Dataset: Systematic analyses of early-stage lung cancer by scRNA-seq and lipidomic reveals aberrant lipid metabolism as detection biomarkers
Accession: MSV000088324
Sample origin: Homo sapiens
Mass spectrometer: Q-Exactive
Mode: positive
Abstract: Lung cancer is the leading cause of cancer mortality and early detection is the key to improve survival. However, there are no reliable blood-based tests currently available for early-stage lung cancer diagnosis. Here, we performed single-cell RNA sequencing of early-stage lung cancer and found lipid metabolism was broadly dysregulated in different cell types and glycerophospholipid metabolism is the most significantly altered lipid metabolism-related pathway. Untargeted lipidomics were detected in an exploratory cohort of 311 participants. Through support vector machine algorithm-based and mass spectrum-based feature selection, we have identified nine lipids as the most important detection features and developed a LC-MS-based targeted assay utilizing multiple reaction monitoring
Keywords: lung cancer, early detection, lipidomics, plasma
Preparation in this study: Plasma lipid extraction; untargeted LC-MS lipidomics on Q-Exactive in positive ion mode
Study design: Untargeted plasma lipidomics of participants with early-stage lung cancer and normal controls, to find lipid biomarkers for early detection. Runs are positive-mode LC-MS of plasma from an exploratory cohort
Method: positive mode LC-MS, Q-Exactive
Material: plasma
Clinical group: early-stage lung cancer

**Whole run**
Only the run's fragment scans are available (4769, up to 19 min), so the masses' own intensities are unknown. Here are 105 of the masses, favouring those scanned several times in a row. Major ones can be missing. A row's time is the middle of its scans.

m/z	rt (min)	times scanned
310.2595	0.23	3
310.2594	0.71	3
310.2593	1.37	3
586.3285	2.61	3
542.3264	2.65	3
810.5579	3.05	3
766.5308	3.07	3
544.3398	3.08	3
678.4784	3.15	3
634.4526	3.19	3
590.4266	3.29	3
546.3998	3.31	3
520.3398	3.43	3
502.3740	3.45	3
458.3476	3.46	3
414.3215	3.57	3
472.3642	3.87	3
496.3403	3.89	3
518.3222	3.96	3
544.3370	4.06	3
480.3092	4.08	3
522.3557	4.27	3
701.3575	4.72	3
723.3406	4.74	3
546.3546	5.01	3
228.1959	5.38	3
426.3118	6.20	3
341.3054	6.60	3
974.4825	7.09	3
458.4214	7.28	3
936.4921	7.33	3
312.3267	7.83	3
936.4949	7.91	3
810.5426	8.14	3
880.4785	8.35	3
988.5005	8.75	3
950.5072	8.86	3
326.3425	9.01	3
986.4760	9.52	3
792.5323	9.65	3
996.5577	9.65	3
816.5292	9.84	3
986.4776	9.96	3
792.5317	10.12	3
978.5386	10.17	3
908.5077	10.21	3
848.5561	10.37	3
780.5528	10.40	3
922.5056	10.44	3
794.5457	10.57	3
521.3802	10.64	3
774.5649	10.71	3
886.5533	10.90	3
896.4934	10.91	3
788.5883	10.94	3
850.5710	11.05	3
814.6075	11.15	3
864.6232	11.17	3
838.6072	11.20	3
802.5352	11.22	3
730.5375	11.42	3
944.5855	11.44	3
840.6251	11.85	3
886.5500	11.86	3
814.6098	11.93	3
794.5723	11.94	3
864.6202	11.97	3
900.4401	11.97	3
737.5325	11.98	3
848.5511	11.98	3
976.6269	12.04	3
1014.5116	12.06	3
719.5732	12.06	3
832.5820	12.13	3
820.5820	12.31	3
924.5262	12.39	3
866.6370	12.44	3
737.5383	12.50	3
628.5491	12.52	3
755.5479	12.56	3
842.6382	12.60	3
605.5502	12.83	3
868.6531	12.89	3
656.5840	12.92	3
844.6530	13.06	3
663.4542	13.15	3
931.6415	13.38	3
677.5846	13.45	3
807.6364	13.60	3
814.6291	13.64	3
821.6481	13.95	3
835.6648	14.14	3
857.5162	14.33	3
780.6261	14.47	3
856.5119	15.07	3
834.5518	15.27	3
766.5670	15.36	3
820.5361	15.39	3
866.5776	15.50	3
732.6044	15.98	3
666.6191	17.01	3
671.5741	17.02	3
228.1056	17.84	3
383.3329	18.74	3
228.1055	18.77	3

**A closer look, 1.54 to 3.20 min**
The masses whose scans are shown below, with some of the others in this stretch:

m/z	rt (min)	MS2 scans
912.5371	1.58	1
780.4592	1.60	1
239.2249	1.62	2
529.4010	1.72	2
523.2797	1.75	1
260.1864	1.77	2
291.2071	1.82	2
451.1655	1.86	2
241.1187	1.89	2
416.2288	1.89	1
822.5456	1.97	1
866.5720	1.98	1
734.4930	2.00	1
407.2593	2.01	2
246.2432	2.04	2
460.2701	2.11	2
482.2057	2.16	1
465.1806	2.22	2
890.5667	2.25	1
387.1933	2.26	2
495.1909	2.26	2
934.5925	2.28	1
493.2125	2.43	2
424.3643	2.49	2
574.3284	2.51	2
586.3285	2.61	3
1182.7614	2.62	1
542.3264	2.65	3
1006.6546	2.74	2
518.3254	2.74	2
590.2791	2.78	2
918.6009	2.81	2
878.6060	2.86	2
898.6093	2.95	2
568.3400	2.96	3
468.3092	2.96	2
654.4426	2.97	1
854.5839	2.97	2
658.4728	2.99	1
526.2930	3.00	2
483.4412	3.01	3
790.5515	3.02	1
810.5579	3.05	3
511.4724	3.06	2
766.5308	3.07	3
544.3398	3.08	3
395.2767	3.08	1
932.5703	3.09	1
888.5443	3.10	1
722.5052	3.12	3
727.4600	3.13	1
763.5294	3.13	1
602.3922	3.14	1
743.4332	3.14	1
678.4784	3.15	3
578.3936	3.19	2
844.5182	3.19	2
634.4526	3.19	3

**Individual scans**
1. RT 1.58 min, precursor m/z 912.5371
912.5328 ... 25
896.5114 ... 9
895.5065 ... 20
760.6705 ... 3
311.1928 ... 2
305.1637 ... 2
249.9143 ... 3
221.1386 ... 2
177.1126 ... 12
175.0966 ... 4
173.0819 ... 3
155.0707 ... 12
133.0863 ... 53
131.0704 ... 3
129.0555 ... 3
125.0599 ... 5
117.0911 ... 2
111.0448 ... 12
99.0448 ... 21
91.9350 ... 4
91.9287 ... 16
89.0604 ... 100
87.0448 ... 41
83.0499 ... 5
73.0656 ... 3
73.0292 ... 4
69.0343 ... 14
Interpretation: Fragments with one fitting formula: 89.0604 C4H9O2+, 87.0448 C4H7O2+, 69.0343 C4H5O+. Formula: undetermined. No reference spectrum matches.

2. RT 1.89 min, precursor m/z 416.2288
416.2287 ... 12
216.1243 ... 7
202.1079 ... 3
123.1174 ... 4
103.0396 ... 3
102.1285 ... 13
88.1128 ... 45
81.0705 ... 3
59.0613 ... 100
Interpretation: Fragments with one fitting formula: 102.1285 C6H16N+, 88.1128 C5H14N+, 59.0613 C2H7N2+. Tentative formulas, best first: C21H30N5O4+, score 0.10. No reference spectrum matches.

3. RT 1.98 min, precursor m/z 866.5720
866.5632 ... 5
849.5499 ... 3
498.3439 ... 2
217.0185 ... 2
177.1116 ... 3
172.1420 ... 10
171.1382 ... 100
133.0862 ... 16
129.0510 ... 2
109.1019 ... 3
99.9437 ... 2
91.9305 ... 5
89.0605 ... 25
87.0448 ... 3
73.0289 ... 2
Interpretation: Likely CCCCCCCC(=O)OCCOCCOCCOCCOCCOCCOCCOCCOCCOCCOCCOCCOCCOCCOCCOCCO (C40H80O18, [M+NH4]+). Estimated probability 0.72. Likely class: Fatty Acyls.
Ranked candidates for C40H80O18 [M+NH4]+:
CCCCCCCC(=O)OCCOCCOCCOCCOCCOCCOCCOCCOCCOCCOCCOCCOCCOCCOCCOCCO, p=0.72
not listed, p=0.28
Peak formulas, by exact mass:
89.0605: C4H9O2+ from *CCOCCO
133.0862: C6H13O3+ from *CCOCCOCCO
171.1382: C10H19O2+ from *CCOC(=O)CCCCCCC
866.5632: C40H84NO18+ precursor

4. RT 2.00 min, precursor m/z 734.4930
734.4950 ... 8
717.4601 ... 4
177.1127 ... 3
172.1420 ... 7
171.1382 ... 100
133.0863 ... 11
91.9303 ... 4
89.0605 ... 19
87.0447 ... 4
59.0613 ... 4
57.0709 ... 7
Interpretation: Likely CCCCCCCC(=O)OCCOCCOCCOCCOCCOCCOCCOCCOCCOCCOCCOCCOCCO (C34H68O15, [M+NH4]+). Estimated probability 0.73. Likely class: Fatty Acyls.
Ranked candidates for C34H68O15 [M+NH4]+:
CCCCCCCC(=O)OCCOCCOCCOCCOCCOCCOCCOCCOCCOCCOCCOCCOCCO, p=0.73
CCCCC(CC)C(=O)OCCOCCOCCOCCOCCOCCOCCOCCOCCOCCOCCOCCOCCO, p=0.04
not listed, p=0.23
Peak formulas, by exact mass:
57.0709: C4H9+ from *CCCC
89.0605: C4H9O2+ from *CCOCCO
133.0863: C6H13O3+ from *CCOCCOCCO
171.1382: C10H19O2+ from *CCOC(=O)CCCCCCC
734.4950: C34H72NO15+ precursor

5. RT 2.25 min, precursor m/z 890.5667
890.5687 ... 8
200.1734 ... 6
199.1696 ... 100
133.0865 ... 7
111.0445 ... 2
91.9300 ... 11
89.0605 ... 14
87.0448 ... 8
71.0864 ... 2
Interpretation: Fragments with one fitting formula: 89.0605 C4H9O2+, 87.0448 C4H7O2+. Formula: undetermined. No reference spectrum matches.

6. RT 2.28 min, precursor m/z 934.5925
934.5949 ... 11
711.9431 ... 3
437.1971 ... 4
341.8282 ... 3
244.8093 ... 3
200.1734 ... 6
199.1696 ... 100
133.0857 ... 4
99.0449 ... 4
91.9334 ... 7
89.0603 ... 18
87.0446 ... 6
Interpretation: Fragments with one fitting formula: 89.0603 C4H9O2+, 87.0446 C4H7O2+. Formula: undetermined. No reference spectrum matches.

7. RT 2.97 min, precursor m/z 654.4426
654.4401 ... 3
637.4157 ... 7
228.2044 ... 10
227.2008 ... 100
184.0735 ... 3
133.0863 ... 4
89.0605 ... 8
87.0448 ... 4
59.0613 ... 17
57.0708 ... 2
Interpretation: Ion C32H64NO12+, likely [M+NH4]+ of C32H60O12; structure open. Estimated probability 0.87.
Ranked candidates for C32H60O12 [M+NH4]+:
CCCCCCCCCCCC(=O)OCCOCCOCCOCCOCCOCCOCCOC(=O)CCCCC(=O)O, p=0.10
CCCCCCCCCCCC(=O)OCCOCCOCCOCCOCCOCCOCCOC1COC2C(O)COC12 (in silico), p=0.03
not listed, p=0.87
Peak formulas, by exact mass:
89.0605: C4H9O2+
227.2008: C14H27O2+
637.4157: C32H61O12+ (NH3 lost)
654.4401: C32H64NO12+ precursor

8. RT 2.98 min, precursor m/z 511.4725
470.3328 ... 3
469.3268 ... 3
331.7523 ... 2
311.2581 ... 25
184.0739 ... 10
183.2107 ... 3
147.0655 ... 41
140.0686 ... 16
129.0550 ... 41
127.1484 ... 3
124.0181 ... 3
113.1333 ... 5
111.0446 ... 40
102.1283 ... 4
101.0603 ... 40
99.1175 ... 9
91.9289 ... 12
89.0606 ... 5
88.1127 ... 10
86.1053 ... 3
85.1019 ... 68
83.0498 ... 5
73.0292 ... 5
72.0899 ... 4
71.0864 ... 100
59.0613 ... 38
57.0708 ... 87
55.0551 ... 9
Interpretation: Composition C32H63O4+; not identified further. Estimated probability 0.98. Likely class: Fatty Acyls.
Peak formulas, by exact mass:
55.0551: C4H7+
57.0708: C4H9+
71.0864: C5H11+
73.0292: C3H5O2+
83.0498: C5H7O+
85.1019: C6H13+
99.1175: C7H15+
101.0603: C5H9O2+
111.0446: C6H7O2+
113.1333: C8H17+
129.0550: C6H9O3+
147.0655: C6H11O4+
311.2581: C19H35O3+

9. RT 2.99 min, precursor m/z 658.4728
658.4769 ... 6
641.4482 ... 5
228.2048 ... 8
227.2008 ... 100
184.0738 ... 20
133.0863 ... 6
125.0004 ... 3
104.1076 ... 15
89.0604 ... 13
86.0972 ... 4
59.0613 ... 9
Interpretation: Likely CCCCCCCCCCCC(=O)OCCOCCOCCOCCOCCOCCOCCOCCOCCOCCO or a close isomer (C32H64O12, [M+NH4]+). Estimated probability 0.72. Likely class: Fatty Acyls.
Peak formulas, by exact mass:
89.0604: C4H9O2+
133.0863: C6H13O3+
227.2008: C14H27O2+
641.4482: C32H65O12+ (NH3 lost)
658.4769: C32H68NO12+ precursor

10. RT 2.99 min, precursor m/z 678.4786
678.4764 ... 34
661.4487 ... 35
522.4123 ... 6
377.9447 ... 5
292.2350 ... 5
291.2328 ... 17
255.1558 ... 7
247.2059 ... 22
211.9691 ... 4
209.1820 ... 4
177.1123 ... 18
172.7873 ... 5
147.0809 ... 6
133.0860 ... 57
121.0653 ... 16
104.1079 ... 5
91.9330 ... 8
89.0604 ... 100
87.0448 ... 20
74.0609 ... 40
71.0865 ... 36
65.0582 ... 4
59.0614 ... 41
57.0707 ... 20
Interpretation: Composition C35H68NO11+; not identified further. Estimated probability 0.97. Likely class: Phenol ethers.
Peak formulas, by exact mass:
57.0707: C4H9+
71.0865: C5H11+
87.0448: C4H7O2+
89.0604: C4H9O2+
121.0653: C8H9O+
133.0860: C6H13O3+
147.0809: C10H11O+
177.1123: C8H17O4+
247.2059: C17H27O+
291.2328: C19H31O2+
678.4764: C35H68NO11+ precursor

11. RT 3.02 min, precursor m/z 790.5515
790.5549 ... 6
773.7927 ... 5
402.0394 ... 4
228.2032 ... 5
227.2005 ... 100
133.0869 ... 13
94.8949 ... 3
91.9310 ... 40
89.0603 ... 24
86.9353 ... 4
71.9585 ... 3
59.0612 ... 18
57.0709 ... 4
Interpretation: [M+NH4]+ of C38H76O15; a weak lead is CCCCCCCCCCCC(=O)OCCOCCOCCOCCOCCOCCOCCOCCOCCOCCOCCOCCOCCO or something close to it. Estimated probability 0.58.
Peak formulas, by exact mass:
89.0603: C4H9O2+
133.0869: C6H13O3+
227.2005: C14H27O2+
790.5549: C38H80NO15+ precursor

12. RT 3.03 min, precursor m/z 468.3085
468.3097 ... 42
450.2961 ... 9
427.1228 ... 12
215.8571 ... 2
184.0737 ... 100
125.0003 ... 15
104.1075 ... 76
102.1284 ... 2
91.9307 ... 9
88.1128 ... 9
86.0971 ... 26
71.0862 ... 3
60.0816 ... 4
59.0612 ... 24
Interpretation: [M+H]+ of LPC 14:0, C22H46NO7P (rule-based lipid annotation).
Peak formulas, by exact mass:
86.0971: C5H12N+
88.1128: C5H14N+
104.1075: C5H14NO+
125.0003: C2H6O4P+
184.0737: C5H15NO4P+
468.3097: C22H47NO7P+ precursor

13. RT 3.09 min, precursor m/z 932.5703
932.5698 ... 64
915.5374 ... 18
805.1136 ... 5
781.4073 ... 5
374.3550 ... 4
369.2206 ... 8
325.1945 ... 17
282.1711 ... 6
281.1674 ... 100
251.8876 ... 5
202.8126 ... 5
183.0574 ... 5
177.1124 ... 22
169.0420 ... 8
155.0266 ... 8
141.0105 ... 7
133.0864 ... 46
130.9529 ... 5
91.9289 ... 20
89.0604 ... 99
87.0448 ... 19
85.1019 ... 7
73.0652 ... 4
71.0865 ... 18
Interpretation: Fragments with one fitting formula: 89.0604 C4H9O2+, 87.0448 C4H7O2+, 85.1019 C6H13+, 71.0865 C5H11+. Formula: undetermined. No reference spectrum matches.

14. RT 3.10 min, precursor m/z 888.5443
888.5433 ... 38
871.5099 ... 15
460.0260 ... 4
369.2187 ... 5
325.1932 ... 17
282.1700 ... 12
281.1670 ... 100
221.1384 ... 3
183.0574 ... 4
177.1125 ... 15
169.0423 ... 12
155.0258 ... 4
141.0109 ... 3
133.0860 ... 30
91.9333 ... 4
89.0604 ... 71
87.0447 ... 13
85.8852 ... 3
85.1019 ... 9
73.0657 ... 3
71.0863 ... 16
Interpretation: Fragments with one fitting formula: 89.0604 C4H9O2+, 87.0447 C4H7O2+, 85.1019 C6H13+, 71.0863 C5H11+. Formula: undetermined. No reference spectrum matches.

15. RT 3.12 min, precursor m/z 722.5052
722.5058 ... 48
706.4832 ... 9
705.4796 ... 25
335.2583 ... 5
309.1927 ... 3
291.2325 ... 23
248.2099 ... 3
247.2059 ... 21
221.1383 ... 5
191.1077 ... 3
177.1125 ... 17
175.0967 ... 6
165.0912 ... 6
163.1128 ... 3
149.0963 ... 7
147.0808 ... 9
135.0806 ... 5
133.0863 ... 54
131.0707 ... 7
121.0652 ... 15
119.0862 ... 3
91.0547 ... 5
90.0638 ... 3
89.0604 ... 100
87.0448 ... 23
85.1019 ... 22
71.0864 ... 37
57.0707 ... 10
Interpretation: [M+NH4]+ of C37H68O12; a weak lead is CCCCCCCCCc1ccc(OCCOCCOCCOCCOCCOCCOCCOCCOCCOCCOCCO)cc1 or something close to it. Estimated probability 0.52. Likely class: Phenol ethers.
Ranked candidates for C37H68O12 [M+NH4]+:
CCCCCCCCCc1ccc(OCCOCCOCCOCCOCCOCCOCCOCCOCCOCCOCCO)cc1, p=0.37
CCCCCCC(C)(C)c1ccc(OCCOCCOCCOCCOCCOCCOCCOCCOCCOCCOCCO)cc1, p=0.11
CCC(C)CCC(CC)c1ccc(OCCOCCOCCOCCOCCOCCOCCOCCOCCOCCOCCO)cc1, p=0.06
not listed, p=0.46
Peak formulas, by exact mass:
57.0707: C4H9+
71.0864: C5H11+
85.1019: C6H13+
87.0448: C4H7O2+
89.0604: C4H9O2+
91.0547: C7H7+
121.0652: C8H9O+
131.0707: C6H11O3+
133.0863: C6H13O3+
135.0806: C9H11O+
147.0808: C10H11O+
149.0963: C10H13O+
165.0912: C10H13O2+
175.0967: C8H15O4+
177.1125: C8H17O4+
221.1383: C10H21O5+
247.2059: C17H27O+
291.2325: C19H31O2+
335.2583: C21H35O3+
705.4796: C37H69O12+ (NH3 lost)
722.5058: C37H72NO12+ precursor

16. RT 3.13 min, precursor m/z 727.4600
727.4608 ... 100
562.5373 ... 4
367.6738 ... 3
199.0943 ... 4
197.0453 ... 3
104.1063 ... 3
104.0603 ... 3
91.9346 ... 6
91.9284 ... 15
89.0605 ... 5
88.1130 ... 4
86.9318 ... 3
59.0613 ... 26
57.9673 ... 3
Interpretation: Appears at about the same time as scan 15, and the two masses fit one molecule, C37H68O12, as [M+NH4]+ there and [M+Na]+ here. That would make the ion C37H68NaO12+.

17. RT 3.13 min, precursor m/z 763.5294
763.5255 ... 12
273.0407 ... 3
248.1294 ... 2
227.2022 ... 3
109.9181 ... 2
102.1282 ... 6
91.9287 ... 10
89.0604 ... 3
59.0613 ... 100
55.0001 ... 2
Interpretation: Best ion formula, uncertain: C39H75N2O12+. Another ion of the same compound would help confirm this. Estimated probability 0.73.
Peak formulas, by exact mass:
59.0613: C2H7N2+
102.1282: C6H16N+

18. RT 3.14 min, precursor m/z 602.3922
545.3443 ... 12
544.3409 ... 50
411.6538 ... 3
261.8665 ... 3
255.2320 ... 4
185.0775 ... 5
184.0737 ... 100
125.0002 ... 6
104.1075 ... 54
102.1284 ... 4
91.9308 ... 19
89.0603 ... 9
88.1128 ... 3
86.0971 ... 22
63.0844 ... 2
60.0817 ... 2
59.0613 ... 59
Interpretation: Fragments with one fitting formula: 104.1075 C5H14NO+, 89.0603 C4H9O2+, 86.0971 C5H12N+, 59.0613 C2H7N2+. Formula: undetermined. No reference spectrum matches.

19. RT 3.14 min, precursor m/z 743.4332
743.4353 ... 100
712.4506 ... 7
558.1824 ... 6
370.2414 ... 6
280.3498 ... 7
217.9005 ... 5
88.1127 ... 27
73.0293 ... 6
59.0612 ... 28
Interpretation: Appears at about the same time as scan 15, and together they fit one molecule, C37H68O12, as [M+NH4]+ there and [M+K]+ here. That would make the ion C37H68KO12+.

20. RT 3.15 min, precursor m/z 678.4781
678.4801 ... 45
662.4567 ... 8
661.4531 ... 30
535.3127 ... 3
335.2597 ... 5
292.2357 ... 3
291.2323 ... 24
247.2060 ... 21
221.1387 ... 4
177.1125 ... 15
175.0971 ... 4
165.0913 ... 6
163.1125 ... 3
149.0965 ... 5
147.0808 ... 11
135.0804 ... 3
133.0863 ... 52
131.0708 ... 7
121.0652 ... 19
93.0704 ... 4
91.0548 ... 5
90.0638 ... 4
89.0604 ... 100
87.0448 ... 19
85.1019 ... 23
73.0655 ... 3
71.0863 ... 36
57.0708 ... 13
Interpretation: Ion C35H68NO11+, likely [M+NH4]+ of C35H64O11; structure open. Estimated probability 0.97. Likely class: Phenol ethers.
Ranked candidates for C35H64O11 [M+NH4]+:
CCCCCCCCCc1ccc(OCCOCCOCCOCCOCCOCCOCCOCCOCCOCCO)cc1, p=0.29
CCCCCCC(C)(C)c1ccc(OCCOCCOCCOCCOCCOCCOCCOCCOCCOCCO)cc1, p=0.14
CC(C)C(C)CC(C)(C)c1ccc(OCCOCCOCCOCCOCCOCCOCCOCCOCCOCCO)cc1, p=0.06
CC(C)CCCCCCc1ccc(OCCOCCOCCOCCOCCOCCOCCOCCOCCOCCO)cc1, p=0.03
not listed, p=0.48
Peak formulas, by exact mass:
57.0708: C4H9+
71.0863: C5H11+
85.1019: C6H13+
87.0448: C4H7O2+
89.0604: C4H9O2+
91.0548: C7H7+
121.0652: C8H9O+
131.0708: C6H11O3+
133.0863: C6H13O3+
147.0808: C10H11O+
149.0965: C10H13O+
165.0913: C10H13O2+
175.0971: C8H15O4+
177.1125: C8H17O4+
221.1387: C10H21O5+
247.2060: C17H27O+
291.2323: C19H31O2+
335.2597: C21H35O3+
661.4531: C35H65O11+ (NH3 lost)
678.4801: C35H68NO11+ precursor

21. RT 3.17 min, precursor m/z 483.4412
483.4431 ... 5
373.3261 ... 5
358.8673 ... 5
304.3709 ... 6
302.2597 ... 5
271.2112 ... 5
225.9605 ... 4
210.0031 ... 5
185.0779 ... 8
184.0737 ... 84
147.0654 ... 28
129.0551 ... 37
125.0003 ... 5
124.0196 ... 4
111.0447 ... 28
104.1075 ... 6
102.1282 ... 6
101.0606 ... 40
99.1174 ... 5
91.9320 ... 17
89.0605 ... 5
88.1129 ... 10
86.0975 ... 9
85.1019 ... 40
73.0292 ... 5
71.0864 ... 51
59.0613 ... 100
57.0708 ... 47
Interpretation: Fragments with one fitting formula: 104.1075 C5H14NO+, 102.1282 C6H16N+, 101.0606 C5H9O2+, 99.1174 C7H15+, 88.1129 C5H14N+, 86.0975 C5H12N+, 85.1019 C6H13+, 71.0864 C5H11+, 59.0613 C2H7N2+, 57.0708 C4H9+. Formula: undetermined. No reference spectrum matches.

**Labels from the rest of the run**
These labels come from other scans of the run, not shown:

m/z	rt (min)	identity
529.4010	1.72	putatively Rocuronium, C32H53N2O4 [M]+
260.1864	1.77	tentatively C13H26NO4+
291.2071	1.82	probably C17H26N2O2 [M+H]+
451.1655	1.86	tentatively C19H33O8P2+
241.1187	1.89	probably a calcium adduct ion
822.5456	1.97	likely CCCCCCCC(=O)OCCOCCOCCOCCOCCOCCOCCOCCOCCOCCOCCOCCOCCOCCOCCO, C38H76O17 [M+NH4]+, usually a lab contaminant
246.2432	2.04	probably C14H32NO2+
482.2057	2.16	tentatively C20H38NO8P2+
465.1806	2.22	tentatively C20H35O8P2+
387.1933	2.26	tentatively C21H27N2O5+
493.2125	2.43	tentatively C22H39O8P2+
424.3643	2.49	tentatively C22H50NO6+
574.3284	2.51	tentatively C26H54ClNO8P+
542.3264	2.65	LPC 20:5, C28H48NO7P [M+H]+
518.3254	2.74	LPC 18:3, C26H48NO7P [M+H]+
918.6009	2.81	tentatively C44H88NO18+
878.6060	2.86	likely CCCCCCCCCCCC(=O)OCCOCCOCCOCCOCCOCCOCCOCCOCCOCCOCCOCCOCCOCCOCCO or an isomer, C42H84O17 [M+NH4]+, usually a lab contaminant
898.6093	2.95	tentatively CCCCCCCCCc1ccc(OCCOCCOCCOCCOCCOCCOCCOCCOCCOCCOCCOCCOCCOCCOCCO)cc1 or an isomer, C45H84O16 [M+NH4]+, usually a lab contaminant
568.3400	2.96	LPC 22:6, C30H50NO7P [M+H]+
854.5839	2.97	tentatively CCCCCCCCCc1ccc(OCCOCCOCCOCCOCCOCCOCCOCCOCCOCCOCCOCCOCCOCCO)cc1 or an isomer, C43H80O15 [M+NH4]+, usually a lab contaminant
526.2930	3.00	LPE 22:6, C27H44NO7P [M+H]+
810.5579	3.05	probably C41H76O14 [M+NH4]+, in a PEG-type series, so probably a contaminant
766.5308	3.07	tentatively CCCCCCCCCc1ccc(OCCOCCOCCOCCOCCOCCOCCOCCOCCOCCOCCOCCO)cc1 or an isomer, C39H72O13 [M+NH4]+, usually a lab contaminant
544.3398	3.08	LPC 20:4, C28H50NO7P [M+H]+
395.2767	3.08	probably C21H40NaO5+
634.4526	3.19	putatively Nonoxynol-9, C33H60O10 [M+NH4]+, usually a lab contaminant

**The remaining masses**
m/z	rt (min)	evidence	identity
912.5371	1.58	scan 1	not assigned
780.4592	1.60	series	probably a PEG-type polymer or detergent, in a series 44.026 Da apart in neutral mass
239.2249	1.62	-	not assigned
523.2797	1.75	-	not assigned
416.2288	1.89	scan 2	not assigned
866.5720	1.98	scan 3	likely CCCCCCCC(=O)OCCOCCOCCOCCOCCOCCOCCOCCOCCOCCOCCOCCOCCOCCOCCOCCO, C40H80O18 [M+NH4]+, usually a lab contaminant
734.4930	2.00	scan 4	likely CCCCCCCC(=O)OCCOCCOCCOCCOCCOCCOCCOCCOCCOCCOCCOCCOCCO, C34H68O15 [M+NH4]+, usually a lab contaminant
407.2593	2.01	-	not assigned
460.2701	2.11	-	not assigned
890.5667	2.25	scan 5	not assigned
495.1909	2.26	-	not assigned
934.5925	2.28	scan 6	not assigned
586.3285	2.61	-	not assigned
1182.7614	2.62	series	probably a PEG-type polymer or detergent, in a series 44.026 Da apart in neutral mass
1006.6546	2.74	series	probably a PEG-type polymer or detergent, in a series 44.026 Da apart in neutral mass
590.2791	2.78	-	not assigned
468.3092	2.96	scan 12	LPC 14:0, C22H46NO7P [M+H]+
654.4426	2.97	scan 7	probably C32H60O12 [M+NH4]+
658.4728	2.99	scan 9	likely CCCCCCCCCCCC(=O)OCCOCCOCCOCCOCCOCCOCCOCCOCCOCCO or an isomer, C32H64O12 [M+NH4]+, usually a lab contaminant
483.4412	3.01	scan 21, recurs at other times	not assigned (perhaps background, or a peak's tail)
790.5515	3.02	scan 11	tentatively CCCCCCCCCCCC(=O)OCCOCCOCCOCCOCCOCCOCCOCCOCCOCCOCCOCCOCCO or an isomer, C38H76O15 [M+NH4]+, usually a lab contaminant
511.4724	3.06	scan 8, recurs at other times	C32H63O4+ (perhaps background, or a peak's tail)
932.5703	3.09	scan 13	not assigned
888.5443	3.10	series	probably a PEG-type polymer or detergent, in a series 44.026 Da apart in neutral mass
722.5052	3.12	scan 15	tentatively CCCCCCCCCc1ccc(OCCOCCOCCOCCOCCOCCOCCOCCOCCOCCOCCO)cc1 or an isomer, C37H68O12 [M+NH4]+, usually a lab contaminant
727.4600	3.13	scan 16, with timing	probably [M+Na]+ of the molecule that gives 722.5052 (C37H68O12), usually a lab contaminant
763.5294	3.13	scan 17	tentatively C39H75N2O12+
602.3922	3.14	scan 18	not assigned
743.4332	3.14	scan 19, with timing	probably [M+K]+ of the molecule that gives 722.5052 (C37H68O12), usually a lab contaminant
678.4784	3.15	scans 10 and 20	probably C35H64O11 [M+NH4]+, in a PEG-type series, so probably a contaminant
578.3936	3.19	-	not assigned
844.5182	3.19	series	probably a PEG-type polymer or detergent, in a series 44.026 Da apart in neutral mass

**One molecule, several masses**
- At 3.12 min, 3 masses probably come from one molecule, tentatively CCCCCCCCCc1ccc(OCCOCCOCCOCCOCCOCCOCCOCCOCCOCCOCCO)cc1 or an isomer (C37H68O12), usually a lab contaminant: 722.5052 [M+NH4]+, 727.4600 [M+Na]+ and 743.4332 [M+K]+.